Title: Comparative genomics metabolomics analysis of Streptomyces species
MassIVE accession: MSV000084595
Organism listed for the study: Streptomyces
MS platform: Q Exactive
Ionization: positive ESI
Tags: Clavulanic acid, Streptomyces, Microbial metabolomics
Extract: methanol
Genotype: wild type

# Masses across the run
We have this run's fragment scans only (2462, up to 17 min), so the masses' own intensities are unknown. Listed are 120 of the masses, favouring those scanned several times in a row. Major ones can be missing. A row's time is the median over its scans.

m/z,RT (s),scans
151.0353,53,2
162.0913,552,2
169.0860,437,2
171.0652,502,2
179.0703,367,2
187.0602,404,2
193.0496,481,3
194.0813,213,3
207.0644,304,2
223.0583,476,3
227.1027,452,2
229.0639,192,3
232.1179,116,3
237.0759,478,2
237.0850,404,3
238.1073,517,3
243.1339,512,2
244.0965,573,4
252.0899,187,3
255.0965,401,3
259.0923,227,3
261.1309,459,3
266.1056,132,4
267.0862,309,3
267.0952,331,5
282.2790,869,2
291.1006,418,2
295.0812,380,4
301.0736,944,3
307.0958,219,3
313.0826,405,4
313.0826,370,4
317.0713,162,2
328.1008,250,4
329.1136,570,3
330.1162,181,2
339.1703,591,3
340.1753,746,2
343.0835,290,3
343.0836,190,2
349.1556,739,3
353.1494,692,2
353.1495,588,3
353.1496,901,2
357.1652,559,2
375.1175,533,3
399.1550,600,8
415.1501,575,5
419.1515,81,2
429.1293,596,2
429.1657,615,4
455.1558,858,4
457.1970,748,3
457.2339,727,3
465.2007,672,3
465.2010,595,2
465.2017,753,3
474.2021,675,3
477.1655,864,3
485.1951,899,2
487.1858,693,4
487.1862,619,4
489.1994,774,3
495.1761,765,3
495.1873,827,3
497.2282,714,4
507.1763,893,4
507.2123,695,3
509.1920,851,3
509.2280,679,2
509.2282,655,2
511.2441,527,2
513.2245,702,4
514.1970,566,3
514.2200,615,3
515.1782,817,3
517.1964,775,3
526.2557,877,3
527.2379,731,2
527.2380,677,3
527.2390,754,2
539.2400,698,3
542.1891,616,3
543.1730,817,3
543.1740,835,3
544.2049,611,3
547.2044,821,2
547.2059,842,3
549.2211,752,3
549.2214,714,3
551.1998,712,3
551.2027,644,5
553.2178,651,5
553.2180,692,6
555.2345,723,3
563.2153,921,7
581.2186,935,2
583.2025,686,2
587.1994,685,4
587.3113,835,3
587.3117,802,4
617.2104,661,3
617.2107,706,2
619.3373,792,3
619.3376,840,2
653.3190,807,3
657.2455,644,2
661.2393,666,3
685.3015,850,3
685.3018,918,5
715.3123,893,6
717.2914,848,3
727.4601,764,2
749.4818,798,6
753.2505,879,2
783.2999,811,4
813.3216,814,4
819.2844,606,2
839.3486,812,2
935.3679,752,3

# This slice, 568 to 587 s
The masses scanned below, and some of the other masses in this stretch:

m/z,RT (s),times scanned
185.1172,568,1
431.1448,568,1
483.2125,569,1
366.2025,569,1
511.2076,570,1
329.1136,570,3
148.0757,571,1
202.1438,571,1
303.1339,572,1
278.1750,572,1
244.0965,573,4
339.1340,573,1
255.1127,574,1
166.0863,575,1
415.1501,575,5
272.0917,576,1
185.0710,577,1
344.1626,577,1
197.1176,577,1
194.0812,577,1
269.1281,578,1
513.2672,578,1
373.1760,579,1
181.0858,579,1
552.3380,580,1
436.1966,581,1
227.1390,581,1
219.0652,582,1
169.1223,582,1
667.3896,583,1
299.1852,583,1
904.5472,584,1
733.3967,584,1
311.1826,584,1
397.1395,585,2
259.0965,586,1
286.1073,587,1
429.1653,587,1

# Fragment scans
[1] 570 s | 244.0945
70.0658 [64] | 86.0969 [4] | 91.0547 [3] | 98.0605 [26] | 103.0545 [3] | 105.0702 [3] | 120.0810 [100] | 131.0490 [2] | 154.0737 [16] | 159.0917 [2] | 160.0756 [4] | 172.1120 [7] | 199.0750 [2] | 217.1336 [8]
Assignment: Ion C12H15NNaO3+, likely [M+Na]+ of C12H15NO3; structure open. Another ion of the same compound would help confirm this. (p = 0.78).
Peaks: 70.0658 C4H8N+; 86.0969 C5H12N+; 98.0605 C5H8NO+; 120.0810 C8H10N+

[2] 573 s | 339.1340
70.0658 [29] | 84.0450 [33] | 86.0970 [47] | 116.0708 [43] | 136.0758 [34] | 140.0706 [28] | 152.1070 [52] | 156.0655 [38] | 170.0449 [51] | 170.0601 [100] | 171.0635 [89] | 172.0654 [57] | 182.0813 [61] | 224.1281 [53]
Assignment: Fragments with one fitting formula: 156.0655 C7H10NO3+, 152.1070 C9H14NO+, 140.0706 C7H10NO2+, 136.0758 C8H10NO+, 116.0708 C5H10NO2+, 86.0970 C5H12N+, 84.0450 C4H6NO+. Commonly read as 136.0758 (tyrosine immonium), 86.0970 (leucine or isoleucine immonium), 84.0450 (glutamate or glutamine fragment), though other structures fit.

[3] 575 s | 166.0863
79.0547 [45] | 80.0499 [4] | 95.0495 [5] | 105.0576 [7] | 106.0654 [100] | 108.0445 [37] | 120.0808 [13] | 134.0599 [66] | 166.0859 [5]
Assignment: Composition C9H12NO2+; not identified further. (p = 1.00).
Peaks: 79.0547 C6H7+ (loss of C3H5NO2); 80.0499 C5H6N+ (loss of C4H6O2); 95.0495 C6H7O+ (loss of C3H5NO); 106.0654 C7H8N+ (loss of C2H4O2); 108.0445 C6H6NO+ (loss of C3H6O); 120.0808 C8H10N+ (loss of CH2O2); 134.0599 C8H8NO+ (loss of CH4O); 166.0859 C9H12NO2+ (precursor)

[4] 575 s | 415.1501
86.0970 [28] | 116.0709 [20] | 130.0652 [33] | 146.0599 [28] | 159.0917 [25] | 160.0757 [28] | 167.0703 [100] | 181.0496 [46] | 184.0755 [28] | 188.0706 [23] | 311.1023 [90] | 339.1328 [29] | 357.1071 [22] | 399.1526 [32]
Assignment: Ion C21H23N2O7+, likely [M+H]+ of C21H22N2O7; structure open. A better scan would help confirm this. (p = 0.88).
Peaks: 86.0970 C5H12N+; 116.0709 C5H10NO2+; 130.0652 C9H8N+; 146.0599 C9H8NO+; 159.0917 C10H11N2+; 160.0757 C10H10NO+; 167.0703 C9H11O3+; 181.0496 C9H9O4+; 184.0755 C12H10NO+; 188.0706 C11H10NO2+
Possible structures for C21H22N2O7 [M+H]+ (probability): Speradine C, CN1C(=O)C23OC(=O)C45OC(C)(O)C(O)C(=O)N4C(C)(C)C(Cc4cccc1c42)C35 (14%); Penicamedine A, CC(=O)C1(O)C(=O)N2C(C)(C)C3Cc4cccc5c4C4(OC1(O)C2(O)C34)C(=O)N5C (12%); not listed (74%)

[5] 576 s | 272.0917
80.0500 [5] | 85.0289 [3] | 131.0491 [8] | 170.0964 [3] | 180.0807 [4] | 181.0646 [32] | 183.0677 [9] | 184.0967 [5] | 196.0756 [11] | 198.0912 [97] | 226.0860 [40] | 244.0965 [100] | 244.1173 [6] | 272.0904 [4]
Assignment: Composition C15H14NO4+; not identified further. (p = 0.99). Class: Carboxylic acids and derivatives.
Peaks: 80.0500 C5H6N+; 131.0491 C9H7O+; 180.0807 C13H10N+ (loss of C2H4O4); 181.0646 C13H9O+ (loss of C2H5NO3); 196.0756 C13H10NO+ (loss of C2H4O3); 198.0912 C13H12NO+ (loss of C2H2O3); 226.0860 C14H12NO2+ (loss of CH2O2); 244.0965 C14H14NO3+ (loss of CO); 272.0904 C15H14NO4+ (precursor)

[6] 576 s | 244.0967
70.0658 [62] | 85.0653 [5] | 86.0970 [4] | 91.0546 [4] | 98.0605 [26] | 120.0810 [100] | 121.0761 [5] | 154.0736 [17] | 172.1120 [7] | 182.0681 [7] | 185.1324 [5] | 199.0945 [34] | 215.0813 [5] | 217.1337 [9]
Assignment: Ion formula probably C14H14NO3+. A better scan would help confirm this. (p = 0.77).
Peaks: 70.0658 C4H8N+; 85.0653 C5H9O+; 91.0546 C7H7+; 98.0605 C5H8NO+; 120.0810 C8H10N+; 172.1120 C12H14N+ (loss of C2O3)

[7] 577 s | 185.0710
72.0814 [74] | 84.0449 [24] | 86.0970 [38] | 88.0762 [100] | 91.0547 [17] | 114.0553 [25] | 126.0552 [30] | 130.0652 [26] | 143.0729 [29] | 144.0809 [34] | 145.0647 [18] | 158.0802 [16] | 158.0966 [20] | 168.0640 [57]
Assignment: Fragments with one fitting formula: 130.0652 C9H8N+, 91.0547 C7H7+, 88.0762 C4H10NO+, 84.0449 C4H6NO+. Commonly read as 130.0652 (indole methylene), 91.0547 (benzyl or tropylium), 84.0449 (glutamate or glutamine fragment), though other structures fit.

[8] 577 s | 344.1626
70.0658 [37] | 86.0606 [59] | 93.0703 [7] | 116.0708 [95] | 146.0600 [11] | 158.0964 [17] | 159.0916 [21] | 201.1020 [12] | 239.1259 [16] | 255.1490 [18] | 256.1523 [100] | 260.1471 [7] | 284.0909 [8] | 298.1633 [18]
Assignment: Fragments with one fitting formula: 159.0916 C10H11N2+, 158.0964 C11H12N+, 146.0600 C9H8NO+, 116.0708 C5H10NO2+, 93.0703 C7H9+, 86.0606 C4H8NO+. Commonly read as 159.0916 (tryptophan immonium), though other structures fit.

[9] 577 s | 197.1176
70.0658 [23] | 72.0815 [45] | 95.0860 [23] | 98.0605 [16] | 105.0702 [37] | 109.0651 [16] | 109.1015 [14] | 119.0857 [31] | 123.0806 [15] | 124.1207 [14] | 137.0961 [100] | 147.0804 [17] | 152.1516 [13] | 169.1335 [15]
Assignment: Losses from the precursor: C2H4O2 to 137.0961. Fragments with one fitting formula: 137.0961 C9H13O+, 123.0806 C8H11O+, 119.0857 C9H11+, 109.1015 C8H13+, 109.0651 C7H9O+, 105.0702 C8H9+, 95.0860 C7H11+.

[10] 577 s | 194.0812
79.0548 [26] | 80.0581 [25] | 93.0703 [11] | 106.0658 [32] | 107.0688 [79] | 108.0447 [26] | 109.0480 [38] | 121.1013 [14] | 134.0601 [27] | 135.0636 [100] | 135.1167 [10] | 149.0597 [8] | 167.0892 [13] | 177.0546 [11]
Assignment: Ion formula probably C10H12NO3+.

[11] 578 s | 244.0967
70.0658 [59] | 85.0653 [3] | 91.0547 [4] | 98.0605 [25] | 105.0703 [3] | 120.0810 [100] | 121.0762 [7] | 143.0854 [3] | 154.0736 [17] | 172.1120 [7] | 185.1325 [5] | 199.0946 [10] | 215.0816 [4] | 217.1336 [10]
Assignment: Ion formula probably C14H14NO3+. A better scan would help confirm this. (p = 0.77).
Peaks: 70.0658 C4H8N+; 91.0547 C7H7+; 98.0605 C5H8NO+; 120.0810 C8H10N+; 172.1120 C12H14N+ (loss of C2O3)

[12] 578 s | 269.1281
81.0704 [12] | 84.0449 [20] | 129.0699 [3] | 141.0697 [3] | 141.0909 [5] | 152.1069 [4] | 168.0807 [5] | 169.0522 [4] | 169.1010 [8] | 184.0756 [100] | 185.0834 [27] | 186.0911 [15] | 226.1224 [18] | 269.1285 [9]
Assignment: Probably not a sample metabolite as such: calcium adduct ion, CaC10H24NO3Na+. (p = 0.57)

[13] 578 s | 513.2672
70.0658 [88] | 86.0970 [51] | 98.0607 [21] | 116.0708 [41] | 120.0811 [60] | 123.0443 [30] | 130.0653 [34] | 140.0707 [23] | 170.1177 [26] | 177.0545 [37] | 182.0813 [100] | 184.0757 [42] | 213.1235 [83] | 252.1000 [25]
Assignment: Fragments with one fitting formula: 170.1177 C9H16NO2+, 140.0707 C7H10NO2+, 130.0653 C9H8N+, 123.0443 C7H7O2+, 120.0811 C8H10N+, 116.0708 C5H10NO2+, 98.0607 C5H8NO+, 86.0970 C5H12N+. Commonly read as 130.0653 (indole methylene), 120.0811 (phenylalanine immonium), though other structures fit.

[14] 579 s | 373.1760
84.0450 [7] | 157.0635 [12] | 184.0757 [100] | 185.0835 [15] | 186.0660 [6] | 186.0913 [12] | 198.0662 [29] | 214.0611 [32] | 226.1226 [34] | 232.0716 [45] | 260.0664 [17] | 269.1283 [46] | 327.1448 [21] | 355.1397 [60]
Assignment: Fragments with one fitting formula: 84.0450 C4H6NO+.

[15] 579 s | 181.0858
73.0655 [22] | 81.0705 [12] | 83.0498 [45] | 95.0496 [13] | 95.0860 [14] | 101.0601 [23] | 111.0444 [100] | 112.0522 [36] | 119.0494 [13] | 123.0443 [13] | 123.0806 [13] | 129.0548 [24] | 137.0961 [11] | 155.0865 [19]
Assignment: Composition C10H13O3+; not identified further. (p = 0.99).
Peaks: 73.0655 C4H9O+; 81.0705 C6H9+; 83.0498 C5H7O+ (loss of C5H6O2); 95.0496 C6H7O+ (loss of C4H6O2); 95.0860 C7H11+ (loss of C3H2O3); 101.0601 C5H9O2+ (loss of C5H4O); 111.0444 C6H7O2+ (loss of C4H6O); 119.0494 C8H7O+ (loss of C2H6O2); 123.0443 C7H7O2+ (loss of C3H6O); 123.0806 C8H11O+ (loss of C2H2O2); 129.0548 C6H9O3+ (loss of C4H4); 137.0961 C9H13O+ (loss of CO2)

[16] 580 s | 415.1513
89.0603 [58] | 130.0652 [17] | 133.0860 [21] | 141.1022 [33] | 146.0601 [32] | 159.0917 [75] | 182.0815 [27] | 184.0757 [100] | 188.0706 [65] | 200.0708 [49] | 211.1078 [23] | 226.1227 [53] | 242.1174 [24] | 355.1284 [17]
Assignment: Fragments with one fitting formula: 159.0917 C10H11N2+, 146.0601 C9H8NO+, 141.1022 C7H13N2O+, 133.0860 C6H13O3+, 130.0652 C9H8N+, 89.0603 C4H9O2+. Commonly read as 159.0917 (tryptophan immonium), 133.0860 (polyethylene glycol unit), 130.0652 (indole methylene), though other structures fit.

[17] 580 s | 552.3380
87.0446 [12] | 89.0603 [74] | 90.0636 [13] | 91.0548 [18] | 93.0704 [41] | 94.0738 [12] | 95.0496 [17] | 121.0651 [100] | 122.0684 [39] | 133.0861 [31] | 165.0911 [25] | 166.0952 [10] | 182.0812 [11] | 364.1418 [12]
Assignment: [M+NH4]+ of C26H46O11; a weak lead is OCCOCCOCCOCCOCCOCCOCCOCCOCCOCCOc1ccccc1 or something close to it. (p = 0.52). Class: Phenol ethers.
Peaks: 87.0446 C4H7O2+; 89.0603 C4H9O2+; 91.0548 C7H7+; 93.0704 C7H9+; 95.0496 C6H7O+; 121.0651 C8H9O+; 133.0861 C6H13O3+; 165.0911 C10H13O2+; 182.0812 C9H12NO3+
Possible structures for C26H46O11 [M+NH4]+ (probability): OCCOCCOCCOCCOCCOCCOCCOCCOCCOCCOc1ccccc1 (42%); not listed (58%)

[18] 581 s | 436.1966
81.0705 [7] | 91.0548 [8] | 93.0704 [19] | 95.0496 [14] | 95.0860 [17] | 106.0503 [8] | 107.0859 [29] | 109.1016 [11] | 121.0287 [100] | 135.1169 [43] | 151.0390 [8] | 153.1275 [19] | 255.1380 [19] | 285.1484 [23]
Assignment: Composition C22H30NO8+; not identified further. (p = 0.95).
Peaks: 81.0705 C6H9+; 91.0548 C7H7+; 93.0704 C7H9+; 95.0496 C6H7O+; 95.0860 C7H11+; 106.0503 C3H8NO3+; 107.0859 C8H11+; 109.1016 C8H13+; 121.0287 C7H5O2+; 135.1169 C10H15+; 151.0390 C8H7O3+; 153.1275 C10H17O+; 255.1380 C17H19O2+; 285.1484 C18H21O3+

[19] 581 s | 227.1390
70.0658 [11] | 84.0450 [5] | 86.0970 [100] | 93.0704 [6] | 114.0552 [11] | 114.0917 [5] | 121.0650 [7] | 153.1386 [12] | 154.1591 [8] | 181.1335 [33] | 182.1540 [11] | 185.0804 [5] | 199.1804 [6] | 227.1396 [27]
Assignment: Ion C11H19N2O3+, likely [M+H]+ of C11H18N2O3; structure open. (p = 0.82). Class: Carboxylic acids and derivatives.
Peaks: 70.0658 C4H8N+; 84.0450 C4H6NO+; 86.0970 C5H12N+; 93.0704 C7H9+; 114.0552 C5H8NO2+; 114.0917 C6H12NO+; 121.0650 C8H9O+; 153.1386 C9H17N2+ (loss of C2H2O3); 181.1335 C10H17N2O+ (loss of CH2O2); 227.1396 C11H19N2O3+ (precursor)
Possible structures for C11H18N2O3 [M+H]+ (probability): cyclo(L-Leu-L-4-Hyp), CC(C)CC1NC(=O)C2CC(O)CN2C1=O (15%); CC(C)CC1NC(=O)C2C(O)CCN2C1=O (11%); CCC(C)C1NC(=O)C2CC(O)CN2C1=O (6%); CCC(C)C1NC(=O)C2C(O)CCN2C1=O (4%); CC(C)CC1N=C(O)C2CCC(O)N2C1=O (3%); not listed (61%)

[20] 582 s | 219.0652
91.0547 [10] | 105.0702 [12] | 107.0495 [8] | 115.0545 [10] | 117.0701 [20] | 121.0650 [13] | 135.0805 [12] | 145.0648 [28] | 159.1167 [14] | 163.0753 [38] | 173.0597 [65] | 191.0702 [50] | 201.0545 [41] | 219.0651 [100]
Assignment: Ion C12H11O4+, likely [M+H]+ of C12H10O4; structure open. (p = 0.83).
Peaks: 91.0547 C7H7+; 105.0702 C8H9+; 107.0495 C7H7O+; 115.0545 C9H7+; 117.0701 C9H9+; 121.0650 C8H9O+ (loss of C4H2O3); 135.0805 C9H11O+ (loss of C3O3); 145.0648 C10H9O+ (loss of C2H2O3); 163.0753 C10H11O2+ (loss of C2O2); 173.0597 C11H9O2+ (loss of CH2O2); 191.0702 C11H11O3+ (loss of CO); 201.0545 C12H9O3+ (loss of H2O); 219.0651 C12H11O4+ (precursor)
Possible structures for C12H10O4 [M+H]+ (probability): Orthosporinin, CC=Cc1cc2cc(O)cc(O)c2c(=O)o1 (11%); not listed (89%)

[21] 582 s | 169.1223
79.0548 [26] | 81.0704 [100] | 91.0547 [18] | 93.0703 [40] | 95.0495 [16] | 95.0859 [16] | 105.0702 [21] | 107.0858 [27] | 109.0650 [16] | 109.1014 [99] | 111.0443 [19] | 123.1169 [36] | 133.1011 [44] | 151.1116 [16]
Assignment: Composition C10H17O2+; not identified further. (p = 1.00).
Peaks: 79.0548 C6H7+ (loss of C4H10O2); 81.0704 C6H9+ (loss of C4H8O2); 91.0547 C7H7+; 93.0703 C7H9+ (loss of C3H8O2); 95.0495 C6H7O+ (loss of C4H10O); 95.0859 C7H11+ (loss of C3H6O2); 105.0702 C8H9+; 107.0858 C8H11+ (loss of C2H6O2); 109.0650 C7H9O+ (loss of C3H8O); 109.1014 C8H13+ (loss of C2H4O2); 111.0443 C6H7O2+ (loss of C4H10); 123.1169 C9H15+ (loss of CH2O2); 133.1011 C10H13+ (loss of 2 H2O); 151.1116 C10H15O+ (loss of H2O)

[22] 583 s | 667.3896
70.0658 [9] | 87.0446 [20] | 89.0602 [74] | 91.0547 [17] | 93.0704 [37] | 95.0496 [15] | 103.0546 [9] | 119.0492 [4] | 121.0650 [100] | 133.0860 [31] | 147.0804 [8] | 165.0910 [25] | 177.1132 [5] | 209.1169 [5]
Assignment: Formula candidates: C32H59O14+ 0.82. If right, neutral C32H58O14, [M+H]+. Under C32H59O14+: fragment formulas: 209.1169 C12H17O3+, 177.1132 C8H17O4+, 165.0910 C10H13O2+, 147.0804 C10H11O+, 133.0860 C6H13O3+, 121.0650 C8H9O+, 103.0546 C8H7+, 95.0496 C6H7O+, 93.0704 C7H9+, 91.0547 C7H7+, 89.0602 C4H9O2+, 87.0446 C4H7O2+.

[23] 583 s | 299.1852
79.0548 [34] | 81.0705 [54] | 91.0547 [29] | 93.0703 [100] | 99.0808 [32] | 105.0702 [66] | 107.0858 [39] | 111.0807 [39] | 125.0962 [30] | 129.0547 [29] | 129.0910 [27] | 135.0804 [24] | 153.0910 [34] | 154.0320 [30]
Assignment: Composition C16H27O5+; not identified further. (p = 1.00).
Peaks: 79.0548 C6H7+; 81.0705 C6H9+; 91.0547 C7H7+; 93.0703 C7H9+; 99.0808 C6H11O+; 105.0702 C8H9+; 107.0858 C8H11+; 111.0807 C7H11O+; 125.0962 C8H13O+; 129.0547 C6H9O3+; 129.0910 C7H13O2+; 135.0804 C9H11O+; 153.0910 C9H13O2+
Possible structures for C16H26O5 [M+H]+ (probability): Artemether, COC1OC2OC3(C)CCC4C(C)CCC(C1C)C24OO3 (44%); not listed (56%)

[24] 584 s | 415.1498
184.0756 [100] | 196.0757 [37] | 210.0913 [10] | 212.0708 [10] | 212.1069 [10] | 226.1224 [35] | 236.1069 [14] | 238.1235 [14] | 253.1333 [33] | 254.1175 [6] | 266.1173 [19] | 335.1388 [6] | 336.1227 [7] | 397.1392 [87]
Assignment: Losses from the precursor: H2O to 397.1392, C8H13NO5 to 212.0708.

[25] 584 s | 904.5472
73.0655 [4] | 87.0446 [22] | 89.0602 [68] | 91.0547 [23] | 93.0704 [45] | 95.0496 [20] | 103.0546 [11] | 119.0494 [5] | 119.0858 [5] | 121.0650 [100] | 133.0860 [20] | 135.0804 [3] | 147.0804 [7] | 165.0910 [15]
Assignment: Tentatively OCCOCCOCCOCCOCCOCCOCCOCCOCCOCCOCCOCCOCCOCCOCCOCCOCCOCCOc1ccccc1 (C42H78O19, [M+NH4]+). (p = 0.63).
Peaks: 87.0446 C4H7O2+; 89.0602 C4H9O2+; 91.0547 C7H7+; 93.0704 C7H9+; 95.0496 C6H7O+; 103.0546 C8H7+; 119.0494 C8H7O+; 119.0858 C9H11+; 121.0650 C8H9O+; 133.0860 C6H13O3+; 147.0804 C10H11O+; 165.0910 C10H13O2+
Possible structures for C42H78O19 [M+NH4]+ (probability): OCCOCCOCCOCCOCCOCCOCCOCCOCCOCCOCCOCCOCCOCCOCCOCCOCCOCCOc1ccccc1 (63%); not listed (37%)

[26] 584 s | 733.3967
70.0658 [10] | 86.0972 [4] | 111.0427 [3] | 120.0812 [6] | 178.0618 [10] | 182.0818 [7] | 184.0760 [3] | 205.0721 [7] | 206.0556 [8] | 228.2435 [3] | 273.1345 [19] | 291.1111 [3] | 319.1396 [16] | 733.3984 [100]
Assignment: Fragments with one fitting formula: 120.0812 C8H10N+. Commonly read as 120.0812 (phenylalanine immonium), though other structures fit.

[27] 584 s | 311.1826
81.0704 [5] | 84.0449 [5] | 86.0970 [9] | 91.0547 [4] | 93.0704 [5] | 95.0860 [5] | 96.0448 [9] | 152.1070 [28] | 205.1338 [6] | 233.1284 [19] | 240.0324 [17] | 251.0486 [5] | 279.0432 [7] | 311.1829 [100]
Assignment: Fragments with one fitting formula: 152.1070 C9H14NO+, 96.0448 C5H6NO+, 95.0860 C7H11+, 93.0704 C7H9+, 91.0547 C7H7+, 86.0970 C5H12N+, 84.0449 C4H6NO+, 81.0704 C6H9+. Commonly read as 91.0547 (benzyl or tropylium), 86.0970 (leucine or isoleucine immonium), 84.0449 (glutamate or glutamine fragment), though other structures fit.

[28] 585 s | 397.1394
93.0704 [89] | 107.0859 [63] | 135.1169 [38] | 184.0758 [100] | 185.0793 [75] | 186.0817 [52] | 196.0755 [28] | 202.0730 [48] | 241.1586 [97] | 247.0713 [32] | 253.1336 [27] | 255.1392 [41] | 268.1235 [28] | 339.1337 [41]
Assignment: Fragments with one fitting formula: 135.1169 C10H15+, 107.0859 C8H11+, 93.0704 C7H9+.

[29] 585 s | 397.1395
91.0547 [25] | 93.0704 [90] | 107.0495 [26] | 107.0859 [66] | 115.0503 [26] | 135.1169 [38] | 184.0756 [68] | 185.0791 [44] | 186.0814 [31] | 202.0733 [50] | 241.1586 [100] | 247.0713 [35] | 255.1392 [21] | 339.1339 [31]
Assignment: Fragments with one fitting formula: 135.1169 C10H15+, 115.0503 C4H7N2O2+, 107.0859 C8H11+, 107.0495 C7H7O+, 93.0704 C7H9+, 91.0547 C7H7+. Commonly read as 91.0547 (benzyl or tropylium), though other structures fit.

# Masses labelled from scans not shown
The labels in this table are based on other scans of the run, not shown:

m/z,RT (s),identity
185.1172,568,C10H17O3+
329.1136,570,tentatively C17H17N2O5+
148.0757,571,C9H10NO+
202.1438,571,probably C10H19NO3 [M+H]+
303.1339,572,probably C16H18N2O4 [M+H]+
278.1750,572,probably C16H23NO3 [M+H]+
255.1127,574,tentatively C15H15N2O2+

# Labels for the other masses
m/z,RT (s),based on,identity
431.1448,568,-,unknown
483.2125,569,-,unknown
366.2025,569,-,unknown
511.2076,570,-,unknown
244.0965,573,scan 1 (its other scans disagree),probably C12H15NO3 [M+Na]+
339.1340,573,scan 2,unknown
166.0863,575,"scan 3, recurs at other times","C9H12NO2+ (perhaps background, or a peak's tail)"
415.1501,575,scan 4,probably C21H22N2O7 [M+H]+
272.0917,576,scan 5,C15H14NO4+
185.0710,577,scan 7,unknown
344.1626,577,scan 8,unknown
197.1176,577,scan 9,unknown
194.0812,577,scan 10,tentatively C10H12NO3+
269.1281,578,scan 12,probably a calcium adduct ion
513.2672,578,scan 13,unknown
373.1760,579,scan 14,unknown
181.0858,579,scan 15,C10H13O3+
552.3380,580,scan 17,"tentatively OCCOCCOCCOCCOCCOCCOCCOCCOCCOCCOc1ccccc1 or an isomer, C26H46O11 [M+NH4]+, usually a lab contaminant"
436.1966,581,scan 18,C22H30NO8+
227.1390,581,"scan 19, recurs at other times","probably C11H18N2O3 [M+H]+ (perhaps background, or a peak's tail)"
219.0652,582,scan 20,probably C12H10O4 [M+H]+
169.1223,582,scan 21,C10H17O2+
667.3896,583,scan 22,unknown
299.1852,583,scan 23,C16H27O5+
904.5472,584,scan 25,"tentatively OCCOCCOCCOCCOCCOCCOCCOCCOCCOCCOCCOCCOCCOCCOCCOCCOCCOCCOc1ccccc1, C42H78O19 [M+NH4]+, usually a lab contaminant"
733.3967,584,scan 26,unknown
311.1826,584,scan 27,unknown
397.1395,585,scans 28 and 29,unknown
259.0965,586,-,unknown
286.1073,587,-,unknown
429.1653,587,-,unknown